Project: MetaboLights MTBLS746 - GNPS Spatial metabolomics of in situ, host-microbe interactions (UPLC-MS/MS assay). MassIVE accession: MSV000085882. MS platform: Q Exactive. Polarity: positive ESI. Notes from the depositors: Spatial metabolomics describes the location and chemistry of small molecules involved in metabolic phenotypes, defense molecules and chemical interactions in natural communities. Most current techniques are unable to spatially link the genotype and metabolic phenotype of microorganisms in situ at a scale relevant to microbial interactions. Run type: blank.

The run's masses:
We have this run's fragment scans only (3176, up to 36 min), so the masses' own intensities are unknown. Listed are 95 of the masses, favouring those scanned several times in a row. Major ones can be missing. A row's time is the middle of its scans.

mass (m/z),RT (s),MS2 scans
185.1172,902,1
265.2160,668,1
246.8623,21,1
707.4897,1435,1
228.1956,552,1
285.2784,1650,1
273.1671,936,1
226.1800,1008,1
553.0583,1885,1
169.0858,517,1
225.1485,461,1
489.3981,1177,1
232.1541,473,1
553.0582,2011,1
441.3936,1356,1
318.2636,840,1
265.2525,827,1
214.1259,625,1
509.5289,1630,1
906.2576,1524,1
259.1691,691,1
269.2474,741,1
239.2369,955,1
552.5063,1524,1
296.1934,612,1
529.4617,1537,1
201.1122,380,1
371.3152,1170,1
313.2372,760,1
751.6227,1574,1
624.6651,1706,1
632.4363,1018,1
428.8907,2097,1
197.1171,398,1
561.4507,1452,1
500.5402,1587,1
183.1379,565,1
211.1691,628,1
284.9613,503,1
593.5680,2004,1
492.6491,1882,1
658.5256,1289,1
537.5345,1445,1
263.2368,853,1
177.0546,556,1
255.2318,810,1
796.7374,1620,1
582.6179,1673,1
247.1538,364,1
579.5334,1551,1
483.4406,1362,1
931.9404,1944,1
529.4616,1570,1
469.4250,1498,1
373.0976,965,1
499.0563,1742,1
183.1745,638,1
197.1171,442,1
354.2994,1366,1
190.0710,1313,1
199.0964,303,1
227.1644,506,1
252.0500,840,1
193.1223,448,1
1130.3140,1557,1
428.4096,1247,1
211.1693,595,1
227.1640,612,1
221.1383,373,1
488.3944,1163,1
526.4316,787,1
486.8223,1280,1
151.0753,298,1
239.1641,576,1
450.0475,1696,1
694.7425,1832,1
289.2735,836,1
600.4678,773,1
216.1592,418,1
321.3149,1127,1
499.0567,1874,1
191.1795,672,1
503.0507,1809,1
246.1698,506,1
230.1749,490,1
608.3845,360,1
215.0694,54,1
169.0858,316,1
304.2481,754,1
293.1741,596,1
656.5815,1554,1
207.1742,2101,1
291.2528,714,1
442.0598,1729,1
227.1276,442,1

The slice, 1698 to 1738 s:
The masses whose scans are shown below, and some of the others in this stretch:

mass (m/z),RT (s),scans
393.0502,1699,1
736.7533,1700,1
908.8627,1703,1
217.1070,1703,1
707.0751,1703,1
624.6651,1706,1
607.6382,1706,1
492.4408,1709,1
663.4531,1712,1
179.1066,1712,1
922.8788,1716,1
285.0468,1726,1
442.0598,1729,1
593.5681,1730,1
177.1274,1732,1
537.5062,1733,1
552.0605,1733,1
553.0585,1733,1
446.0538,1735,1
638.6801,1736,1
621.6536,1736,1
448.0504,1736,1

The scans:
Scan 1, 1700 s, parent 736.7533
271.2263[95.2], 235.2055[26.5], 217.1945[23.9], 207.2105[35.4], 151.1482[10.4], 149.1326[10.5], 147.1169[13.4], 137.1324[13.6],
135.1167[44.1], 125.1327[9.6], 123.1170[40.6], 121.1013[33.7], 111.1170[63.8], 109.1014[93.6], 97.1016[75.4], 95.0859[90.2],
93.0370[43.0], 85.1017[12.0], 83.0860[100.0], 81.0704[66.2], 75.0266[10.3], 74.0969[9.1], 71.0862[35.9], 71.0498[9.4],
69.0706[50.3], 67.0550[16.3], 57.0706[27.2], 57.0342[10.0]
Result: Tentative composition C48H98NO3+.
Fragment ions: 235.2055 C16H27O+ | 207.2105 C15H27+ | 151.1482 C11H19+ | 149.1326 C11H17+ | 147.1169 C11H15+ | 137.1324 C10H17+ | 135.1167 C10H15+ | 125.1327 C9H17+ | 123.1170 C9H15+ | 121.1013 C9H13+ | 111.1170 C8H15+ | 109.1014 C8H13+ | 97.1016 C7H13+ | 95.0859 C7H11+ | 85.1017 C6H13+ | 83.0860 C6H11+ | 81.0704 C6H9+ | 71.0862 C5H11+ | 71.0498 C4H7O+ | 69.0706 C5H9+ | 67.0550 C5H7+ | 57.0706 C4H9+ | 57.0342 C3H5O+

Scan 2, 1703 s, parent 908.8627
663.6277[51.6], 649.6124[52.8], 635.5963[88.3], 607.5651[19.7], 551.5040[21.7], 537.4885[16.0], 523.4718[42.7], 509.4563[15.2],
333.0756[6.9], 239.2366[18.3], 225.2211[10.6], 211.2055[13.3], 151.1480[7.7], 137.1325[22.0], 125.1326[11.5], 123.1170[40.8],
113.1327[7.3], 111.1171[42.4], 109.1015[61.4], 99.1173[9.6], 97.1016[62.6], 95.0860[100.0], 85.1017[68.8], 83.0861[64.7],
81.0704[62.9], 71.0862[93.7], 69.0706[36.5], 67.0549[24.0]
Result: triacylglycerol; TG 54:0; C57H110O6; [M+NH4]+.
Fragment ions: 663.6277 C43H83O4+ | 649.6124 C42H81O4+ | 635.5963 C41H79O4+ | 607.5651 C39H75O4+ | 551.5040 C35H67O4+ | 537.4885 C34H65O4+ | 523.4718 C33H63O4+ | 509.4563 C32H61O4+ | 239.2366 C16H31O+ | 225.2211 C15H29O+ | 211.2055 C14H27O+ | 151.1480 C11H19+ | 137.1325 C10H17+ | 125.1326 C9H17+ | 123.1170 C9H15+ | 113.1327 C8H17+ | 111.1171 C8H15+ | 109.1015 C8H13+ | 99.1173 C7H15+ | 97.1016 C7H13+ | 95.0860 C7H11+ | 85.1017 C6H13+ | 83.0861 C6H11+ | 81.0704 C6H9+ | 71.0862 C5H11+ | 69.0706 C5H9+ | 67.0549 C5H7+

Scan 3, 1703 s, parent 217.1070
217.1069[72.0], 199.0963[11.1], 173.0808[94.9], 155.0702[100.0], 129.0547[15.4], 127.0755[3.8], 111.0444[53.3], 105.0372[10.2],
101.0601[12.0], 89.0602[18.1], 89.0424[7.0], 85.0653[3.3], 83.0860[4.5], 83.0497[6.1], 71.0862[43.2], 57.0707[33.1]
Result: Ion formula C10H17O5+; adduct and structure open.
Fragment ions: 217.1069 C10H17O5+ (precursor) | 199.0963 C10H15O4+ (H2O lost) | 173.0808 C8H13O4+ (C2H4O lost) | 155.0702 C8H11O3+ (C2H6O2 lost) | 129.0547 C6H9O3+ (C4H8O2 lost) | 111.0444 C6H7O2+ | 101.0601 C5H9O2+ | 89.0602 C4H9O2+ | 83.0860 C6H11+ | 83.0497 C5H7O+ | 71.0862 C5H11+ | 57.0707 C4H9+

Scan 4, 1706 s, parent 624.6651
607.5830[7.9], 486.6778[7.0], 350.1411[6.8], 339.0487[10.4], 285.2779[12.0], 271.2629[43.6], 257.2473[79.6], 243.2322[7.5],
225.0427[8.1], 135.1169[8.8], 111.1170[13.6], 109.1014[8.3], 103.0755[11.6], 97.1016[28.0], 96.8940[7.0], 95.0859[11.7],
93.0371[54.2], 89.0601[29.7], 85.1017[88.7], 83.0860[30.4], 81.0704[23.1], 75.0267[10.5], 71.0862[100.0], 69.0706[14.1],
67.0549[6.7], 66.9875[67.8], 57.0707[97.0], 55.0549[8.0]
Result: Likely formula C41H82O2 ([M+NH4]+, ion C41H86NO2+).
Fragment ions: 271.2629 C17H35O2+ | 257.2473 C16H33O2+ | 243.2322 C15H31O2+ | 135.1169 C10H15+ | 111.1170 C8H15+ | 109.1014 C8H13+ | 103.0755 C5H11O2+ | 97.1016 C7H13+ | 95.0859 C7H11+ | 85.1017 C6H13+ | 83.0860 C6H11+ | 81.0704 C6H9+ | 71.0862 C5H11+ | 69.0706 C5H9+ | 67.0549 C5H7+ | 57.0707 C4H9+ | 55.0549 C4H7+

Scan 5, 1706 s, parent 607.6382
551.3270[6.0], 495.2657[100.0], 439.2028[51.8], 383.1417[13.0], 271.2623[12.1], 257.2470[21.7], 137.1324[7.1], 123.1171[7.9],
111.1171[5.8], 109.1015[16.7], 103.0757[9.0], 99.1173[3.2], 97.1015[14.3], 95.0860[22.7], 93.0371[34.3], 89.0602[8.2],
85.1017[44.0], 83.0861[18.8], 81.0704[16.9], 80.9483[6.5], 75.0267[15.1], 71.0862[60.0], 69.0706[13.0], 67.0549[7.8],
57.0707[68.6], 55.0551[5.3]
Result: Elutes with scan 4, and together they fit one molecule, C41H82O2, as [M+NH4]+ there and [M+H]+ here. That would make the ion C41H83O2+.
Fragment ions: 137.1324 C10H17+ | 123.1171 C9H15+ | 111.1171 C8H15+ | 109.1015 C8H13+ | 103.0757 C5H11O2+ | 97.1015 C7H13+ | 95.0860 C7H11+ | 85.1017 C6H13+ | 83.0861 C6H11+ | 81.0704 C6H9+ | 71.0862 C5H11+ | 69.0706 C5H9+ | 67.0549 C5H7+ | 57.0707 C4H9+ | 55.0551 C4H7+

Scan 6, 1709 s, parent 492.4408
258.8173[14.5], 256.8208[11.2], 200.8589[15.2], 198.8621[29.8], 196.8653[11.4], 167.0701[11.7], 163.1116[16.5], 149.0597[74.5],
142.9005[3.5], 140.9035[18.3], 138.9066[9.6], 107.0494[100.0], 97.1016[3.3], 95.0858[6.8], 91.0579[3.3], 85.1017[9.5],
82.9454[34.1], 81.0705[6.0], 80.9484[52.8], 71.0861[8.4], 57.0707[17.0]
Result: Likely formula C31H54O3 ([M+NH4]+, ion C31H58NO3+). Class: Fatty Acyls.
Candidates for C31H54O3 [M+NH4]+, with the chance of each: octadecyl 3-(3-tert-butyl-4-hydroxyphenyl)propanoate, CCCCCCCCCCCCCCCCCCOC(=O)CCc1ccc(O)c(C(C)(C)C)c1 (0.24) | tetradecyl 3-(3,5-ditert-butyl-4-hydroxyphenyl)propanoate, CCCCCCCCCCCCCCOC(=O)CCc1cc(C(C)(C)C)c(O)c(C(C)(C)C)c1 (0.15) | octadecan-2-yl 3-(3-tert-butyl-4-hydroxyphenyl)propanoate, CCCCCCCCCCCCCCCCC(C)OC(=O)CCc1ccc(O)c(C(C)(C)C)c1 (0.04) | something else (0.57)
Fragment ions: 167.0701 C9H11O3+ | 163.1116 C11H15O+ | 149.0597 C9H9O2+ | 107.0494 C7H7O+ | 95.0858 C7H11+ | 85.1017 C6H13+ | 81.0705 C6H9+ | 71.0861 C5H11+ | 57.0707 C4H9+

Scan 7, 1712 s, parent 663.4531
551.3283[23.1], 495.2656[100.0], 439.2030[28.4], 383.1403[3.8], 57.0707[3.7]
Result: C42H63O4P, seen as [M+H]+. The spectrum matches Tris(2,4-di-tert-butylphenyl)phosphate, CC(C)(C)c1ccc(OP(=O)(Oc2ccc(C(C)(C)C)cc2C(C)(C)C)Oc2ccc(C(C)(C)C)cc2C(C)(C)C)c(C(C)(C)C)c1 (MSI level 2).
Fragment ions: 551.3283 C34H48O4P+ | 495.2656 C30H40O4P+ | 439.2030 C26H32O4P+ | 383.1403 C22H24O4P+

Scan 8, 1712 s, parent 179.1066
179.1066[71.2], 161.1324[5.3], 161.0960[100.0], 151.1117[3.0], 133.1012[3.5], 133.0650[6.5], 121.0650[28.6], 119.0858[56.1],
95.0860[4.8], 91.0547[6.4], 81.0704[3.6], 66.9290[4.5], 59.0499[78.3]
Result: Ion formula C11H15O2+; adduct and structure open.
Fragment ions: 179.1066 C11H15O2+ (precursor) | 161.0960 C11H13O+ (H2O lost) | 133.0650 C9H9O+ (C2H6O lost) | 121.0650 C8H9O+ (C3H6O lost) | 119.0858 C9H11+ (C2H4O2 lost) | 95.0860 C7H11+ (C4H4O2 lost) | 91.0547 C7H7+ (C4H8O2 lost) | 59.0499 C3H7O+

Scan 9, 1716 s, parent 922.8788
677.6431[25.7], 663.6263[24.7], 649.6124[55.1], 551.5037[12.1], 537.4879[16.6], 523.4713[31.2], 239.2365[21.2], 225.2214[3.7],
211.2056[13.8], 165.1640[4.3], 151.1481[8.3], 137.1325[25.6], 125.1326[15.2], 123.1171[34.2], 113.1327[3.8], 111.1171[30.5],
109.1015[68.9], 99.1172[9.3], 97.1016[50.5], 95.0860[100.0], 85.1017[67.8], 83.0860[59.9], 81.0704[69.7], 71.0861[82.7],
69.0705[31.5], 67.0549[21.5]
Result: Level 3: TG 55:0 | C58H112O6 | [M+NH4]+.
Fragment ions: 677.6431 C44H85O4+ | 649.6124 C42H81O4+ | 551.5037 C35H67O4+ | 537.4879 C34H65O4+ | 523.4713 C33H63O4+ | 211.2056 C14H27O+ | 165.1640 C12H21+ | 151.1481 C11H19+ | 137.1325 C10H17+ | 125.1326 C9H17+ | 123.1171 C9H15+ | 111.1171 C8H15+ | 109.1015 C8H13+ | 99.1172 C7H15+ | 97.1016 C7H13+ | 95.0860 C7H11+ | 85.1017 C6H13+ | 83.0860 C6H11+ | 81.0704 C6H9+ | 71.0861 C5H11+ | 69.0705 C5H9+ | 67.0549 C5H7+

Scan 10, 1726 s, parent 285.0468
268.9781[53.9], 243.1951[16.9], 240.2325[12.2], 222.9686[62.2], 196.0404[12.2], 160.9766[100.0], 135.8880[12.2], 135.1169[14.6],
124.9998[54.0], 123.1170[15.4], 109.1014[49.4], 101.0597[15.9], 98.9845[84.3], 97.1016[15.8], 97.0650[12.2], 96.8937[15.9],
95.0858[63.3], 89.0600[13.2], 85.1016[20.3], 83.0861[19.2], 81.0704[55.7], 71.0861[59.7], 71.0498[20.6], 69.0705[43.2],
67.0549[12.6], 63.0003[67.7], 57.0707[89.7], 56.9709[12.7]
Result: Fragments with one fitting formula: 101.0597 C5H9O2+, 89.0600 C4H9O2+, 83.0861 C6H11+, 81.0704 C6H9+, 71.0861 C5H11+, 71.0498 C4H7O+, 69.0705 C5H9+, 67.0549 C5H7+, 57.0707 C4H9+.

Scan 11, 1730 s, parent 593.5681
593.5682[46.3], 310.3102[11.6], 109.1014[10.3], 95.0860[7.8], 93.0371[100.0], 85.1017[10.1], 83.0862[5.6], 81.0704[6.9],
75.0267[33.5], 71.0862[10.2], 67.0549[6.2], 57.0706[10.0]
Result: Fragments with one fitting formula: 109.1014 C8H13+, 95.0860 C7H11+, 85.1017 C6H13+, 83.0862 C6H11+, 81.0704 C6H9+, 71.0862 C5H11+, 67.0549 C5H7+, 57.0706 C4H9+. Tentative formulas, best first: C39H77OS+, score 0.33.

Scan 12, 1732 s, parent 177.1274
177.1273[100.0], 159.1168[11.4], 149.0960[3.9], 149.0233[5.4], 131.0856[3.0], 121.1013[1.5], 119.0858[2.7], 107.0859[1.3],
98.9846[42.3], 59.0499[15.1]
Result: Ion formula C12H17O+; adduct and structure open.

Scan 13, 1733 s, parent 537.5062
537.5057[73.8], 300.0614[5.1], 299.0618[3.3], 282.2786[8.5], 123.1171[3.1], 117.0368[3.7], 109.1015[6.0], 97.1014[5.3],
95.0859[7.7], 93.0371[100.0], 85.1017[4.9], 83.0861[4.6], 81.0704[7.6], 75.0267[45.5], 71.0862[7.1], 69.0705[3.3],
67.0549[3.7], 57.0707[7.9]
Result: Fragments with one fitting formula: 109.1015 C8H13+, 97.1014 C7H13+, 95.0859 C7H11+, 81.0704 C6H9+, 71.0862 C5H11+, 57.0707 C4H9+. Tentative formulas, best first: C35H69OS+, score 0.49.

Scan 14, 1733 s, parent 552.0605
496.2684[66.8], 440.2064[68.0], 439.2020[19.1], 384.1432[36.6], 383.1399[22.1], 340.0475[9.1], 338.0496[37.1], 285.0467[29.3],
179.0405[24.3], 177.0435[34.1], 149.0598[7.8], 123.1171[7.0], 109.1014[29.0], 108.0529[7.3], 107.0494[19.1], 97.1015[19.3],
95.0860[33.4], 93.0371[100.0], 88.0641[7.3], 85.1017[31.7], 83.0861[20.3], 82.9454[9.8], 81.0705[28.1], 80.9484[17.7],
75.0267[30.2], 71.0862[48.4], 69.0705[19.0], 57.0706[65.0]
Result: Fragments with one fitting formula: 123.1171 C9H15+, 109.1014 C8H13+, 107.0494 C7H7O+, 97.1015 C7H13+, 95.0860 C7H11+, 85.1017 C6H13+, 83.0861 C6H11+, 81.0705 C6H9+, 71.0862 C5H11+, 69.0705 C5H9+, 57.0706 C4H9+.

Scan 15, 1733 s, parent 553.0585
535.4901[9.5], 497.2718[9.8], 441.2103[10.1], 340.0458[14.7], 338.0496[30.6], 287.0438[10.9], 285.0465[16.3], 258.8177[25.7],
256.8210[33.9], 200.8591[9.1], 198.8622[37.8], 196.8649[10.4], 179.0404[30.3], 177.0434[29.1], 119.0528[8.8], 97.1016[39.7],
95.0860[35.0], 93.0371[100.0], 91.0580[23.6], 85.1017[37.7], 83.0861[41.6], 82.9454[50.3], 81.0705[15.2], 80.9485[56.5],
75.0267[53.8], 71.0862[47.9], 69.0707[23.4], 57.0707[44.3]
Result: Fragments with one fitting formula: 97.1016 C7H13+, 95.0860 C7H11+, 85.1017 C6H13+, 83.0861 C6H11+, 81.0705 C6H9+, 71.0862 C5H11+, 69.0707 C5H9+, 57.0707 C4H9+.

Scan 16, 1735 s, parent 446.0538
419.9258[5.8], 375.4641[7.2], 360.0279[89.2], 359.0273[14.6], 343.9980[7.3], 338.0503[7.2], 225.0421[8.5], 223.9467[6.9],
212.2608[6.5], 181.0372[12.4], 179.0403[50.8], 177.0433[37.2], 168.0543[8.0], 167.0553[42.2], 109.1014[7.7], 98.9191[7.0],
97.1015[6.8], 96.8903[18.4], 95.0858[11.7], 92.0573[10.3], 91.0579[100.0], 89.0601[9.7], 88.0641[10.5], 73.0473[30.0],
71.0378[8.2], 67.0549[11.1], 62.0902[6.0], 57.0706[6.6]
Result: Fragments with one fitting formula: 109.1014 C8H13+, 97.1015 C7H13+, 95.0858 C7H11+, 89.0601 C4H9O2+, 67.0549 C5H7+, 57.0706 C4H9+. Tentative formulas, best first: C20H16NO9S+, score 0.22.

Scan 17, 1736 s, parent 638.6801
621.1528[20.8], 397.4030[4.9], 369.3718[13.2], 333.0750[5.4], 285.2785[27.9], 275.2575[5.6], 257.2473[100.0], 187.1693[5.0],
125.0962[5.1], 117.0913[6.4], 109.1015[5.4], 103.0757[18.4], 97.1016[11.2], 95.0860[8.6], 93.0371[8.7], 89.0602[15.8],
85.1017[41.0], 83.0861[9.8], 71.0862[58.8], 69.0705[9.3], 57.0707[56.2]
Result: Likely formula C42H84O2 ([M+NH4]+, ion C42H88NO2+).
Fragment ions: 285.2785 C18H37O2+ | 257.2473 C16H33O2+ | 187.1693 C11H23O2+ | 125.0962 C8H13O+ | 117.0913 C6H13O2+ | 109.1015 C8H13+ | 103.0757 C5H11O2+ | 97.1016 C7H13+ | 95.0860 C7H11+ | 85.1017 C6H13+ | 83.0861 C6H11+ | 71.0862 C5H11+ | 69.0705 C5H9+ | 57.0707 C4H9+

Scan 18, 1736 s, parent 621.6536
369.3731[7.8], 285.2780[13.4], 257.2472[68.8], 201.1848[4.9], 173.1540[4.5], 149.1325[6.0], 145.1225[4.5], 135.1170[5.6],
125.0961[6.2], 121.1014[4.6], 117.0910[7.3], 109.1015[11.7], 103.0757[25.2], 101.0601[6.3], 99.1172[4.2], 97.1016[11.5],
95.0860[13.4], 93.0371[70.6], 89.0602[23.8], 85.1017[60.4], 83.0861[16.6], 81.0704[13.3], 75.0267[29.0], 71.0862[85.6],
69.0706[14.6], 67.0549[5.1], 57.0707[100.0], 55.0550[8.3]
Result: Comes out with scan 17, and together they fit one molecule, C42H84O2, as [M+NH4]+ there and [M+H]+ here. The ion is then C42H85O2+.
Fragment ions: 369.3731 C24H49O2+ | 257.2472 C16H33O2+ | 201.1848 C12H25O2+ | 173.1540 C10H21O2+ | 149.1325 C11H17+ | 145.1225 C8H17O2+ | 135.1170 C10H15+ | 125.0961 C8H13O+ | 121.1014 C9H13+ | 117.0910 C6H13O2+ | 109.1015 C8H13+ | 103.0757 C5H11O2+ | 101.0601 C5H9O2+ | 99.1172 C7H15+ | 97.1016 C7H13+ | 95.0860 C7H11+ | 85.1017 C6H13+ | 83.0861 C6H11+ | 81.0704 C6H9+ | 71.0862 C5H11+ | 69.0706 C5H9+ | 67.0549 C5H7+ | 57.0707 C4H9+ | 55.0550 C4H7+

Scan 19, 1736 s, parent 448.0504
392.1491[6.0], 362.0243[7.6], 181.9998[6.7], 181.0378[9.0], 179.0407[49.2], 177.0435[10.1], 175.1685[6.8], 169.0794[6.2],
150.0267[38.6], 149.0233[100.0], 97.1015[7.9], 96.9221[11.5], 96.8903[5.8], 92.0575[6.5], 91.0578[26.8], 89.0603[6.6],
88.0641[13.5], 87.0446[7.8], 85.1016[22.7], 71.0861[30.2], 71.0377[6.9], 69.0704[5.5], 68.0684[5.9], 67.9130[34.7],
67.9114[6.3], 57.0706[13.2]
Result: Fragments with one fitting formula: 97.1015 C7H13+, 89.0603 C4H9O2+, 87.0446 C4H7O2+, 85.1016 C6H13+, 71.0861 C5H11+, 69.0704 C5H9+, 57.0706 C4H9+.

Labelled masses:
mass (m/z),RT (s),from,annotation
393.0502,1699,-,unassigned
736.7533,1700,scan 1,tentatively C48H98NO3+
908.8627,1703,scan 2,"TG 54:0, C57H110O6 [M+NH4]+"
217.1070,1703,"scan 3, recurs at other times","C10H17O5+ (perhaps background, or a peak's tail)"
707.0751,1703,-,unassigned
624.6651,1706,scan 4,probably C41H82O2 [M+NH4]+
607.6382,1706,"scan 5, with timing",probably [M+H]+ of the molecule that gives 624.6651 (C41H82O2)
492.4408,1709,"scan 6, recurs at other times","probably C31H54O3 [M+NH4]+ (perhaps background, or a peak's tail)"
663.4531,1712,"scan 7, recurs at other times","putatively Tris(2,4-di-tert-butylphenyl)phosphate, C42H63O4P [M+H]+, usually a lab contaminant (perhaps background, or a peak's tail)"
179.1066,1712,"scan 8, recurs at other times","C11H15O2+ (perhaps background, or a peak's tail)"
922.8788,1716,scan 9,"TG 55:0, C58H112O6 [M+NH4]+"
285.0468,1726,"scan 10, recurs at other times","unassigned (perhaps background, or a peak's tail)"
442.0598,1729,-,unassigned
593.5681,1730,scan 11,unassigned
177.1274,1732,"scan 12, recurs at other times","probably C12H17O+ (perhaps background, or a peak's tail)"
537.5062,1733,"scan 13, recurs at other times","unassigned (perhaps background, or a peak's tail)"
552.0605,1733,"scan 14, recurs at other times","unassigned (perhaps background, or a peak's tail)"
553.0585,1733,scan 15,unassigned
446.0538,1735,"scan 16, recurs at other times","unassigned (perhaps background, or a peak's tail)"
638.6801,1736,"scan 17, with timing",probably [M+NH4]+ of the molecule that gives 621.6536 (C42H84O2)
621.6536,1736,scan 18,probably C42H84O2 [M+H]+
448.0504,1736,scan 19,unassigned

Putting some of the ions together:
- At 1706 s, 2 masses probably come from one molecule, C41H82O2: 624.6651 [M+NH4]+ and 607.6382 [M+H]+.
- At 1736 s, 2 masses probably come from one molecule, C42H84O2: 621.6536 [M+H]+ and 638.6801 [M+NH4]+.